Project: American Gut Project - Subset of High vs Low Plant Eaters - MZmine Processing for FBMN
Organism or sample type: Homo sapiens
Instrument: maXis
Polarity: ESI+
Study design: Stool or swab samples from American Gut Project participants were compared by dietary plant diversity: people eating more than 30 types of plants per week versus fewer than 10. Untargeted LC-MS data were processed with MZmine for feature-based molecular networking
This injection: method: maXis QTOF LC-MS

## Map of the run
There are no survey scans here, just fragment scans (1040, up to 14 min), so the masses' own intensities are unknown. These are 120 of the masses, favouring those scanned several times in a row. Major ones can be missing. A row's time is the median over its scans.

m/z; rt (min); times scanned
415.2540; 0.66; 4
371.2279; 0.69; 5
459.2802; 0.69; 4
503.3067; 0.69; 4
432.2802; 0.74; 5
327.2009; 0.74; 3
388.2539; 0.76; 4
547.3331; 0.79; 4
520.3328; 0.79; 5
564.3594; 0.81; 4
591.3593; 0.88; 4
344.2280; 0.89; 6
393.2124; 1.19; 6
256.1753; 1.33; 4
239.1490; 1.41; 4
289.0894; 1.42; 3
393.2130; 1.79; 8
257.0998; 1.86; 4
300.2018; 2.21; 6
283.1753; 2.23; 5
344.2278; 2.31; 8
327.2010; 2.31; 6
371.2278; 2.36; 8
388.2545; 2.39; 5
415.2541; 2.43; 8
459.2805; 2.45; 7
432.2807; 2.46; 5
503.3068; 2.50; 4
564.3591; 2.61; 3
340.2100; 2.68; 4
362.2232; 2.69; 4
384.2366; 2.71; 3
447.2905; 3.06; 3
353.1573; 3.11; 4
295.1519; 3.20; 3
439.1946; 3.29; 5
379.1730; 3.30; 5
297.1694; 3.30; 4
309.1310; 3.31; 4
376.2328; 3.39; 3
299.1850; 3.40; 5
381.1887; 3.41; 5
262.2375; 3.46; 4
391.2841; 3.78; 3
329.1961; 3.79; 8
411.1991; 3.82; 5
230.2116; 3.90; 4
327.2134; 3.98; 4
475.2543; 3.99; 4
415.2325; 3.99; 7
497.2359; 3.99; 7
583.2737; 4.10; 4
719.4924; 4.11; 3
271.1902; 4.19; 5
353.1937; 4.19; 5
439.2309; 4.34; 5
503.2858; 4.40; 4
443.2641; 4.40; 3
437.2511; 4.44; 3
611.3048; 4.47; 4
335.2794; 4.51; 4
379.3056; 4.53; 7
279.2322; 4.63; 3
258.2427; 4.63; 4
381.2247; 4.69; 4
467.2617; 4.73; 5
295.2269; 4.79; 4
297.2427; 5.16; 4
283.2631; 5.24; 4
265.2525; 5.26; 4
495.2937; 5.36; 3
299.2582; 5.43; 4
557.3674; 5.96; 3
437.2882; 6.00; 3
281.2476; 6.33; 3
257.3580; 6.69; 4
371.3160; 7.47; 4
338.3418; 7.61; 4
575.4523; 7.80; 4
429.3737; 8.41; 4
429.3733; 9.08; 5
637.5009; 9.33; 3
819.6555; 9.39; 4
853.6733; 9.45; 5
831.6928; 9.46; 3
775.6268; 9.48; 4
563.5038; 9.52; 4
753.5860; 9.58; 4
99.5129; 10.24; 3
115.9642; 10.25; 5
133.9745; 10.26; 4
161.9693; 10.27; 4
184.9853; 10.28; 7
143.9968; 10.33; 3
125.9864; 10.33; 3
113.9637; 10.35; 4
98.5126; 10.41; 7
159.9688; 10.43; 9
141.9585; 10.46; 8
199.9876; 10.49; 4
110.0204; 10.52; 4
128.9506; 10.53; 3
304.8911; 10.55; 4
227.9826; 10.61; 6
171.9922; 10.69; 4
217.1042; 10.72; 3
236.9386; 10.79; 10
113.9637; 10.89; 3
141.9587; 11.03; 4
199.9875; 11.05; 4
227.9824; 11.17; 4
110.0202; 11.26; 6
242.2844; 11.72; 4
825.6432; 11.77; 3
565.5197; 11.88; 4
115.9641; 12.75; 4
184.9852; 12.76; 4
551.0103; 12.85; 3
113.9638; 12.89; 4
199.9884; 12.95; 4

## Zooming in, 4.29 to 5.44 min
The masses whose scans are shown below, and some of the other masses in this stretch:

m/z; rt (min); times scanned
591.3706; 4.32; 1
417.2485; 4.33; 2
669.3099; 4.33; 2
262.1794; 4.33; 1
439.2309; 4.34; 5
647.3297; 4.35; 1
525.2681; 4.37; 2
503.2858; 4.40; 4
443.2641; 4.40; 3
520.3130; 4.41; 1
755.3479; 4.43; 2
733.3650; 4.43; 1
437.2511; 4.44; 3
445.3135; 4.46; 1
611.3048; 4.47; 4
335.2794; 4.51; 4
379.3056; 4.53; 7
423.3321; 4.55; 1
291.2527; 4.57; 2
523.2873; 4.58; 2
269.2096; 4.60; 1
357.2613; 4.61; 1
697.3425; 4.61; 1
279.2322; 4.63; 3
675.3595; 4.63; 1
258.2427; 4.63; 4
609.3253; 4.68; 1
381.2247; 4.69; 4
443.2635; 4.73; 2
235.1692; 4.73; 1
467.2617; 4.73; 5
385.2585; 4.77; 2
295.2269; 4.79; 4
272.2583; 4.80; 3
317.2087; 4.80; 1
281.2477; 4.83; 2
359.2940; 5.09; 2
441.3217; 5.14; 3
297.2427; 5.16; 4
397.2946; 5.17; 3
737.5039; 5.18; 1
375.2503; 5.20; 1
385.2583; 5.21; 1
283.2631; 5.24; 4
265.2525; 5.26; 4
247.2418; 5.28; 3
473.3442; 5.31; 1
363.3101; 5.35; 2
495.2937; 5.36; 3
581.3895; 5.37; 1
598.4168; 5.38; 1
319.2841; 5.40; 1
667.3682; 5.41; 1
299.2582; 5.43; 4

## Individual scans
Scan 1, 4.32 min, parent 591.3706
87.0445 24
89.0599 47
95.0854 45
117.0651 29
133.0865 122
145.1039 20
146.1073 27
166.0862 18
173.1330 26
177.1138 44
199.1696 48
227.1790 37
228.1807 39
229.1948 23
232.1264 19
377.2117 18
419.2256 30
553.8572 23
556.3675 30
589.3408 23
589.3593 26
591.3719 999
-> [M+Na]+ of C28H56O11; best candidate, uncertain: CCCCCCCCCC(=O)OCCOCCOCCOCCOCCOCCOCCOCCOCCO. This ion alone may not settle the call.
Annotated peaks:
591.3719 C28H56NaO11+ (precursor)
419.2256 C18H36NaO9+
229.1948 C17H25+
227.1790 C17H23+
199.1696 C12H23O2+
173.1330 C13H17+
133.0865 C6H13O3+
95.0854 C7H11+
89.0599 C4H9O2+
87.0445 C4H7O2+

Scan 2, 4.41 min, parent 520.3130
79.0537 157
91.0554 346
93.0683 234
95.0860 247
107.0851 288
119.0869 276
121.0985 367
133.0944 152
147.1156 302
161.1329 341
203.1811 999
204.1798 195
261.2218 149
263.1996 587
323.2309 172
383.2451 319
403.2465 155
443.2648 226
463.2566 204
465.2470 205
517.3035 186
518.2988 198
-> Ion formula probably C25H46NO10+.

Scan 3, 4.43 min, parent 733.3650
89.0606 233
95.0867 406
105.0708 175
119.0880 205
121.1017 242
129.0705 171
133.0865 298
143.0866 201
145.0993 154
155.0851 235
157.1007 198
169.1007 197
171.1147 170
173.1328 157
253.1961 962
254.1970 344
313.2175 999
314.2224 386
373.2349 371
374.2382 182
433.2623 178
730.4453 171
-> Low-mass fragments fit 173.1328 C13H17+, 169.1007 C13H13+, 157.1007 C12H13+, 155.0851 C12H11+, 133.0865 C6H13O3+, 129.0705 C10H9+, 121.1017 C9H13+. Commonly read as 133.0865 (polyethylene glycol unit), though other structures fit. No formula scored well. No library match.

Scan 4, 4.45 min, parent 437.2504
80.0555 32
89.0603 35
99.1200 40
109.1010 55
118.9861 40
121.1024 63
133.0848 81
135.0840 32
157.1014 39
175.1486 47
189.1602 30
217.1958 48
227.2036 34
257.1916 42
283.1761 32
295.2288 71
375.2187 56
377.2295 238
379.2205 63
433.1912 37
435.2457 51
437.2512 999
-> Ion formula probably C22H38NaO7+.

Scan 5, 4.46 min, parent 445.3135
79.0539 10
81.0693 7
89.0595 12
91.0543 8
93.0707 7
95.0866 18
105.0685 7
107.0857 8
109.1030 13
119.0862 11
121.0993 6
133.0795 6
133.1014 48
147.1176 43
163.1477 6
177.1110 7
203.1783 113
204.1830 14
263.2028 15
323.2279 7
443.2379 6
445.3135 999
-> Ion formula C22H46NaO7+; adduct and structure open. This ion alone may not settle the call.

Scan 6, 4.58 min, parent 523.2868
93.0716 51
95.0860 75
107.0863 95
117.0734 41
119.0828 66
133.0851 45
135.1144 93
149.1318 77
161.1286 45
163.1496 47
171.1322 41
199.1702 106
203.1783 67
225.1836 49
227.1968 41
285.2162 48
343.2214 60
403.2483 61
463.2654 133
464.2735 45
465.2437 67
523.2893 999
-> Ion formula probably C26H44NaO9+.

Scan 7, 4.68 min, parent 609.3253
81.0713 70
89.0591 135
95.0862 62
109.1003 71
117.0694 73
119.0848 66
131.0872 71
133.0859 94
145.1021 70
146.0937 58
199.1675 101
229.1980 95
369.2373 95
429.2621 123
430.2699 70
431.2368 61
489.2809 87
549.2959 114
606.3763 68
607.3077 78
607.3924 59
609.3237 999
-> Ion formula probably C30H50NaO11+.
Annotated peaks:
609.3237 C30H50NaO11+ (precursor)
489.2809 C26H42NaO7+
430.2699 C24H39NaO5+•
429.2621 C24H38NaO5+
145.1021 C11H13+
133.0859 C6H13O3+
119.0848 C9H11+
117.0694 C9H9+
109.1003 C8H13+
95.0862 C7H11+
89.0591 C4H9O2+

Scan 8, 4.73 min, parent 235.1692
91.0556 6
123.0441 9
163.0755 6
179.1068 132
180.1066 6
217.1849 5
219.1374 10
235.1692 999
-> 3,5-Ditert-butyl-4-hydroxybenzaldehyde, CC(C)(C)c1cc(C=O)cc(C(C)(C)C)c1O; C15H22O2, [M+H]+. No standard was run.
Annotated peaks:
235.1692 C15H23O2+ (precursor)
219.1374 C14H19O2+ (CH4 lost)
179.1068 C11H15O2+ (*c1cc(C=O)cc(C(C)(C)C)c1O)
163.0755 C10H11O2+ (C5H12 lost)
123.0441 C7H7O2+
Structure candidates for C15H22O2 [M+H]+, most likely first:
3,5-Ditert-butyl-4-hydroxybenzaldehyde, CC(C)(C)c1cc(C=O)cc(C(C)(C)C)c1O, p=0.91
3,5-Di-tert-butylsalicylaldehyde, CC(C)(C)c1cc(C=O)c(O)c(C(C)(C)C)c1, p=0.05
other, p=0.04

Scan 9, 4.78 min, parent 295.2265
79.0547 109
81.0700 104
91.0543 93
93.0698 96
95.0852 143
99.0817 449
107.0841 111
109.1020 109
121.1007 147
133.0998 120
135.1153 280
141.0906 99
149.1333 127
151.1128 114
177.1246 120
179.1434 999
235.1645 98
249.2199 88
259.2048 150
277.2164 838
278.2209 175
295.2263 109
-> FA 18:3;O, C18H30O3, [M+H]+ (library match).
Annotated peaks:
295.2263 C18H31O3+ (precursor)
277.2164 C18H29O2+ (H2O lost)
259.2048 C18H27O+ (2 H2O lost)
179.1434 C12H19O+
149.1333 C11H17+
141.0906 C8H13O2+
121.1007 C9H13+
109.1020 C8H13+
95.0852 C7H11+
93.0698 C7H9+
91.0543 C7H7+
81.0700 C6H9+
79.0547 C6H7+

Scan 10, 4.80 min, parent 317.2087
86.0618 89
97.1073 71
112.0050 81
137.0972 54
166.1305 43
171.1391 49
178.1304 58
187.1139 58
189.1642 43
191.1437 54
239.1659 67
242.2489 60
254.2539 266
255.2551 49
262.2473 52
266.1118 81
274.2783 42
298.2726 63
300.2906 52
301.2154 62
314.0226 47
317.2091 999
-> Elutes with scan 9, and the two masses fit one molecule, C18H30O3, as [M+H]+ there and [M+Na]+ here. The ion is then C18H30NaO3+.

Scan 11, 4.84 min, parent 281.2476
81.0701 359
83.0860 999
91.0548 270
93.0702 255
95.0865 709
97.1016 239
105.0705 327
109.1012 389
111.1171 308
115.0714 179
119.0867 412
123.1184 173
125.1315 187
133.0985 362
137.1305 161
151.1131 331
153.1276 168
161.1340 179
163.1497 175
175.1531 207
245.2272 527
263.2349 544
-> Tentatively the lipid FA 18:2 (C18H32O2, [M+H]+). A better scan would help confirm this.
Annotated peaks:
245.2272 C18H29+ (2 H2O lost)
153.1276 C10H17O+
125.1315 C9H17+
111.1171 C8H15+
109.1012 C8H13+
105.0705 C8H9+
97.1016 C7H13+
95.0865 C7H11+
93.0702 C7H9+
91.0548 C7H7+
83.0860 C6H11+
81.0701 C6H9+

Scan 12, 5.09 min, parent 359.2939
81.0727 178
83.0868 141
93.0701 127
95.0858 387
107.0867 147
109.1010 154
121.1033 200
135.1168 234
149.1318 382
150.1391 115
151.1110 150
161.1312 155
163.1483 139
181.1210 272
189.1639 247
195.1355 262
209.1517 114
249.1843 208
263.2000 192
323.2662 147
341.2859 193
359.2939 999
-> Tentatively Lithocholic acid, CC(CCC(=O)O)C1CCC2C3CCC4CC(O)CCC4(C)C3CCC12C or a related isomer (C24H40O3, [M+H-H2O]+).

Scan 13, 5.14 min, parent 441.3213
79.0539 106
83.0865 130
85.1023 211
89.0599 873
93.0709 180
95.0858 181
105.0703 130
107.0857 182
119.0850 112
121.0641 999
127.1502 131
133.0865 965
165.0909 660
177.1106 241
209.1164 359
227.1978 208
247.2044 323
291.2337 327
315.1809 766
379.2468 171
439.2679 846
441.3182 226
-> Tentatively CCCCCCC(C)(C)c1ccc(OCCOCCOCCOCCOCCO)cc1 or a related isomer (C25H44O6, [M+H]+).
Annotated peaks:
441.3182 C25H45O6+ (precursor)
379.2468 C22H35O5+
315.1809 C16H27O6+
209.1164 C12H17O3+
165.0909 C10H13O2+
121.0641 C8H9O+
119.0850 C9H11+
107.0857 C8H11+
105.0703 C8H9+
95.0858 C7H11+
93.0709 C7H9+
83.0865 C6H11+
79.0539 C6H7+
Structure candidates for C25H44O6 [M+H]+, most likely first:
CCCCCCC(C)(C)c1ccc(OCCOCCOCCOCCOCCO)cc1, p=0.21
CCCCCCCCCc1ccc(OCCOCCOCCOCCOCCO)cc1, p=0.12
other, p=0.67

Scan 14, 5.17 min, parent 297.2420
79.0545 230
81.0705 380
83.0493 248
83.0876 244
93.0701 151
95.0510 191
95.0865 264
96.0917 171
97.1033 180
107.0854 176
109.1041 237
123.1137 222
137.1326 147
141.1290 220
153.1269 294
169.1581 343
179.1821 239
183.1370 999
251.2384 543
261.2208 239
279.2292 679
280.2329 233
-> Likely formula C18H32O3 ([M+H]+, ion C18H33O3+).

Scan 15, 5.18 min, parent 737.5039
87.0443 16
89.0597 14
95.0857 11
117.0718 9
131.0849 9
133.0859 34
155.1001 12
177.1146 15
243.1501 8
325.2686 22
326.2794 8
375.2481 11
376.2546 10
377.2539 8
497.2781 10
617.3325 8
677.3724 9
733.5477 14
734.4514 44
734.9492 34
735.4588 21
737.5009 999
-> Low-mass fragments fit 133.0859 C6H13O3+, 131.0849 C10H11+, 95.0857 C7H11+, 89.0597 C4H9O2+, 87.0443 C4H7O2+. Commonly read as 133.0859 (polyethylene glycol unit), 89.0597 (polyethylene glycol unit), though other structures fit. No formula scored well. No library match.

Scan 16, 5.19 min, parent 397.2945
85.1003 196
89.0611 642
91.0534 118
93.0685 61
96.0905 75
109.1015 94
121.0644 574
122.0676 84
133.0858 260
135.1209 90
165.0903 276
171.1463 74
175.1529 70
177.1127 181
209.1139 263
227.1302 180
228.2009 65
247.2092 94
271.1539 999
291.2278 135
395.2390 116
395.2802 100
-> Ion formula probably C23H41O5+. A better scan would help confirm this.
Annotated peaks:
271.1539 C14H23O5+
165.0903 C10H13O2+
121.0644 C8H9O+
109.1015 C8H13+
91.0534 C7H7+
85.1003 C6H13+

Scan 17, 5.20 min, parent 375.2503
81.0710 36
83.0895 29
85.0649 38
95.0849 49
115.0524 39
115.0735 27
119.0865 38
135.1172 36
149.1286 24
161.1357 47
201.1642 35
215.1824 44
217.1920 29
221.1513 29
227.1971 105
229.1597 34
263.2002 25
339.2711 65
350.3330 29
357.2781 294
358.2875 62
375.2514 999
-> Ion formula probably C21H36NaO4+. This ion alone may not settle the call.

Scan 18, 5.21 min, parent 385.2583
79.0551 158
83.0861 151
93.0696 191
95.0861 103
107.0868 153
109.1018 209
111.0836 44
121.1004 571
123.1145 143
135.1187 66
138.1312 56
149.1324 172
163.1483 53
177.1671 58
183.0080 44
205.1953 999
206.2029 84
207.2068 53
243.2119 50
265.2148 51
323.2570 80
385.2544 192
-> Likely formula C21H36O6 ([M+H]+, ion C21H37O6+).
Annotated peaks:
385.2544 C21H37O6+ (precursor)
323.2570 C20H35O3+ (CH2O3 lost)
243.2119 C18H27+
205.1953 C15H25+
163.1483 C12H19+
149.1324 C11H17+
121.1004 C9H13+
109.1018 C8H13+
95.0861 C7H11+
93.0696 C7H9+
83.0861 C6H11+
79.0551 C6H7+

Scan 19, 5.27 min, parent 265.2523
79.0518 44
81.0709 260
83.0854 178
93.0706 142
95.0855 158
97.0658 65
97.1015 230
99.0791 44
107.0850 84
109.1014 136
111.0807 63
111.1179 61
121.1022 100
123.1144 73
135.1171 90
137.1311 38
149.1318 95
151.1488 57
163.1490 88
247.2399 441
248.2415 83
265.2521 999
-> Ion formula C18H33O+; adduct and structure open.
Annotated peaks:
265.2521 C18H33O+ (precursor)
163.1490 C12H19+
151.1488 C11H19+
149.1318 C11H17+
135.1171 C10H15+
121.1022 C9H13+
111.0807 C7H11O+
109.1014 C8H13+
107.0850 C8H11+
97.1015 C7H13+
97.0658 C6H9O+
95.0855 C7H11+
93.0706 C7H9+
83.0854 C6H11+
81.0709 C6H9+

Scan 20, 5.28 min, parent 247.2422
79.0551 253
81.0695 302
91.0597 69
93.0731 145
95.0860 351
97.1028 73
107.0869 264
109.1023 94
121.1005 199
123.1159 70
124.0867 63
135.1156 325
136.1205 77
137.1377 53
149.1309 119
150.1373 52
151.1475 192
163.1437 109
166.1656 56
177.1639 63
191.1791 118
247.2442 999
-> Losses from the precursor: C4H8 to 191.1791. Low-mass fragments fit 151.1475 C11H19+, 121.1005 C9H13+, 95.0860 C7H11+, 81.0695 C6H9+. No formula scored well. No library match.

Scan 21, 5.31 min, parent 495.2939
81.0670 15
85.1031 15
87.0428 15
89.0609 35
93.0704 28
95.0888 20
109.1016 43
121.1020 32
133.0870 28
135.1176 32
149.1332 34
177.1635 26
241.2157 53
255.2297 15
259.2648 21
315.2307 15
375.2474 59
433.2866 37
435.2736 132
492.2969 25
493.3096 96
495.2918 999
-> Ion formula probably C25H44NaO8+. A better scan would help confirm this.

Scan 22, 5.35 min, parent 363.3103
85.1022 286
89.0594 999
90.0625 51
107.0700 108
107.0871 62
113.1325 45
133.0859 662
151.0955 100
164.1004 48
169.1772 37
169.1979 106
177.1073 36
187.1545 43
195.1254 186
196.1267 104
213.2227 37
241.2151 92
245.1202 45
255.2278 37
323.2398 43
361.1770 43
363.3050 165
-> Low-mass fragments fit 133.0859 C6H13O3+, 107.0700 C4H11O3+, 89.0594 C4H9O2+. Commonly read as 133.0859 (polyethylene glycol unit), 89.0594 (polyethylene glycol unit), though other structures fit. Formula candidates: C20H43O5+ 0.21. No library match.

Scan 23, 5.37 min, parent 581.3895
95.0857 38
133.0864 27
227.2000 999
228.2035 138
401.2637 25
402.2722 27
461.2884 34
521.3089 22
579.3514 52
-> Tentatively CCCCCCCCCCCC(=O)OCCOCCOCCOCCOCCOCCOCCOCCC(=O)O or a related isomer (C29H56O11, [M+H]+).
Annotated peaks:
227.2000 C14H27O2+
Structure candidates for C29H56O11 [M+H]+, most likely first:
CCCCCCCCCCCC(=O)OCCOCCOCCOCCOCCOCCOCCOCCC(=O)O, p=0.35
CCCCCCCCCCCC(=O)OCCOCCOCCOCCOCCOCCOCCOCC(=O)OC, p=0.14
other, p=0.51

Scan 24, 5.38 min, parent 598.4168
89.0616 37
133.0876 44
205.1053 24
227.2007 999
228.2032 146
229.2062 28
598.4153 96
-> Comes out with scan 23, and the two masses fit one molecule, C29H56O11, as [M+H]+ there and [M+NH4]+ here. That would make the ion C29H60NO11+.
Annotated peaks:
598.4153 C29H60NO11+ (precursor)
227.2007 C14H27O2+

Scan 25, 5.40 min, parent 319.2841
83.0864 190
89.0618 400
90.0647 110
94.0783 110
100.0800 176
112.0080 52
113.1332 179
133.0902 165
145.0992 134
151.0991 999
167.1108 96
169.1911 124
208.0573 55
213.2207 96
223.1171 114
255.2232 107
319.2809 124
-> Likely formula C18H38O4 ([M+H]+, ion C18H39O4+). Some main peaks are unassigned, so the spectrum may be mixed.

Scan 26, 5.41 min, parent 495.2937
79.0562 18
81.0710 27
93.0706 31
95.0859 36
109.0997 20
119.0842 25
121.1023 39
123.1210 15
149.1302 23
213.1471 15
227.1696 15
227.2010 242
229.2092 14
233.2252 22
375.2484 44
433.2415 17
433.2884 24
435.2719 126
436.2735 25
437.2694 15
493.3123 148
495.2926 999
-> Ion formula probably C25H44NaO8+. A better scan would help confirm this.
Annotated peaks:
495.2926 C25H44NaO8+ (precursor)
435.2719 C23H40NaO6+ (C2H4O2 lost)
227.2010 C14H27O2+
213.1471 C10H22NaO3+
95.0859 C7H11+
93.0706 C7H9+

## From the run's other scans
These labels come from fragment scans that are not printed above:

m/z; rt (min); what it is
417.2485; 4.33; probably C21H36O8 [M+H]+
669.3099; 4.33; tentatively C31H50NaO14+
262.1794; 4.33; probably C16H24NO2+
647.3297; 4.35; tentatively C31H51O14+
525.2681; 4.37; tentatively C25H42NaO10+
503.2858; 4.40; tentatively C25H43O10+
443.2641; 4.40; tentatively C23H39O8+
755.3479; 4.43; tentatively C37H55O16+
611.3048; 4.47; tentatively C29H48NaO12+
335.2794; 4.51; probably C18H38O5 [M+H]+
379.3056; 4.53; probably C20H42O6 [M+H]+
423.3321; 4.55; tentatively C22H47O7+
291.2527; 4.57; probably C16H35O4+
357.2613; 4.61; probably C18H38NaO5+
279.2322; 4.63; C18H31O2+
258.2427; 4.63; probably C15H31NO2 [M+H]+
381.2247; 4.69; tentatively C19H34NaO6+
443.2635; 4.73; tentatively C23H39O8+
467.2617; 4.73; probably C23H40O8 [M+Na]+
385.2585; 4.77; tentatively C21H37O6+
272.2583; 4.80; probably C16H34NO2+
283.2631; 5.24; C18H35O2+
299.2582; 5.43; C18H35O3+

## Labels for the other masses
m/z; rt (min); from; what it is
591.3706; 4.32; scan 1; tentatively CCCCCCCCCC(=O)OCCOCCOCCOCCOCCOCCOCCOCCOCCO, C28H56O11 [M+Na]+, usually a lab contaminant
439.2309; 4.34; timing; probably [M+Na]+ of the molecule that gives 417.2485 (C21H36O8)
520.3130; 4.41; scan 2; tentatively C25H46NO10+
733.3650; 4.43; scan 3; no label
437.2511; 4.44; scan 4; tentatively C22H38NaO7+
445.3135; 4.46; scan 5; probably C22H46NaO7+
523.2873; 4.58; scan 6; tentatively C26H44NaO9+
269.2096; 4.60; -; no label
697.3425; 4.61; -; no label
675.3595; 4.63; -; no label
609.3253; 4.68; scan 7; tentatively C30H50NaO11+
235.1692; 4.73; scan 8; 3,5-Ditert-butyl-4-hydroxybenzaldehyde, C15H22O2 [M+H]+, usually a lab contaminant
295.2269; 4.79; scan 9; putatively FA 18:3;O, C18H30O3 [M+H]+
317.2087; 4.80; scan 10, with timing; probably [M+Na]+ of the molecule that gives 295.2269 (putatively FA 18:3;O)
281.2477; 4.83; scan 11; tentatively FA 18:2, C18H32O2 [M+H]+
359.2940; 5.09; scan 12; tentatively Lithocholic acid or an isomer, C24H40O3 [M+H-H2O]+
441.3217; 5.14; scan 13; tentatively CCCCCCC(C)(C)c1ccc(OCCOCCOCCOCCOCCO)cc1 or an isomer, C25H44O6 [M+H]+, usually a lab contaminant
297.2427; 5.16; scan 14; probably C18H32O3 [M+H]+
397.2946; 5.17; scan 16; tentatively C23H41O5+
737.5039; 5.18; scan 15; no label
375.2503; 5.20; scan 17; tentatively C21H36NaO4+
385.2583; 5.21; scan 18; probably C21H36O6 [M+H]+
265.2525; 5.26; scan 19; C18H33O+
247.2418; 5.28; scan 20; no label
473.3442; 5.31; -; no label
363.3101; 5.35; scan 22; no label
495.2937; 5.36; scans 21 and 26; tentatively C25H44NaO8+
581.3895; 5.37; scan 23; tentatively CCCCCCCCCCCC(=O)OCCOCCOCCOCCOCCOCCOCCOCCC(=O)O or an isomer, C29H56O11 [M+H]+, usually a lab contaminant
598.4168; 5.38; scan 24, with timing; probably [M+NH4]+ of the molecule that gives 581.3895 (C29H56O11), usually a lab contaminant
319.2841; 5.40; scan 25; probably C18H38O4 [M+H]+ (the spectrum may be mixed)
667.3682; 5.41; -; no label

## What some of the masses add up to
- At 4.33 min, 2 masses probably come from one molecule, C21H36O8: 417.2485 [M+H]+ and 439.2309 [M+Na]+.
- At 4.79 min, 2 masses probably come from one molecule, putatively FA 18:3;O (C18H30O3): 295.2269 [M+H]+ and 317.2087 [M+Na]+.
- At 5.37 min, 2 masses probably come from one molecule, tentatively CCCCCCCCCCCC(=O)OCCOCCOCCOCCOCCOCCOCCOCCC(=O)O or an isomer (C29H56O11), usually a lab contaminant: 581.3895 [M+H]+ and 598.4168 [M+NH4]+.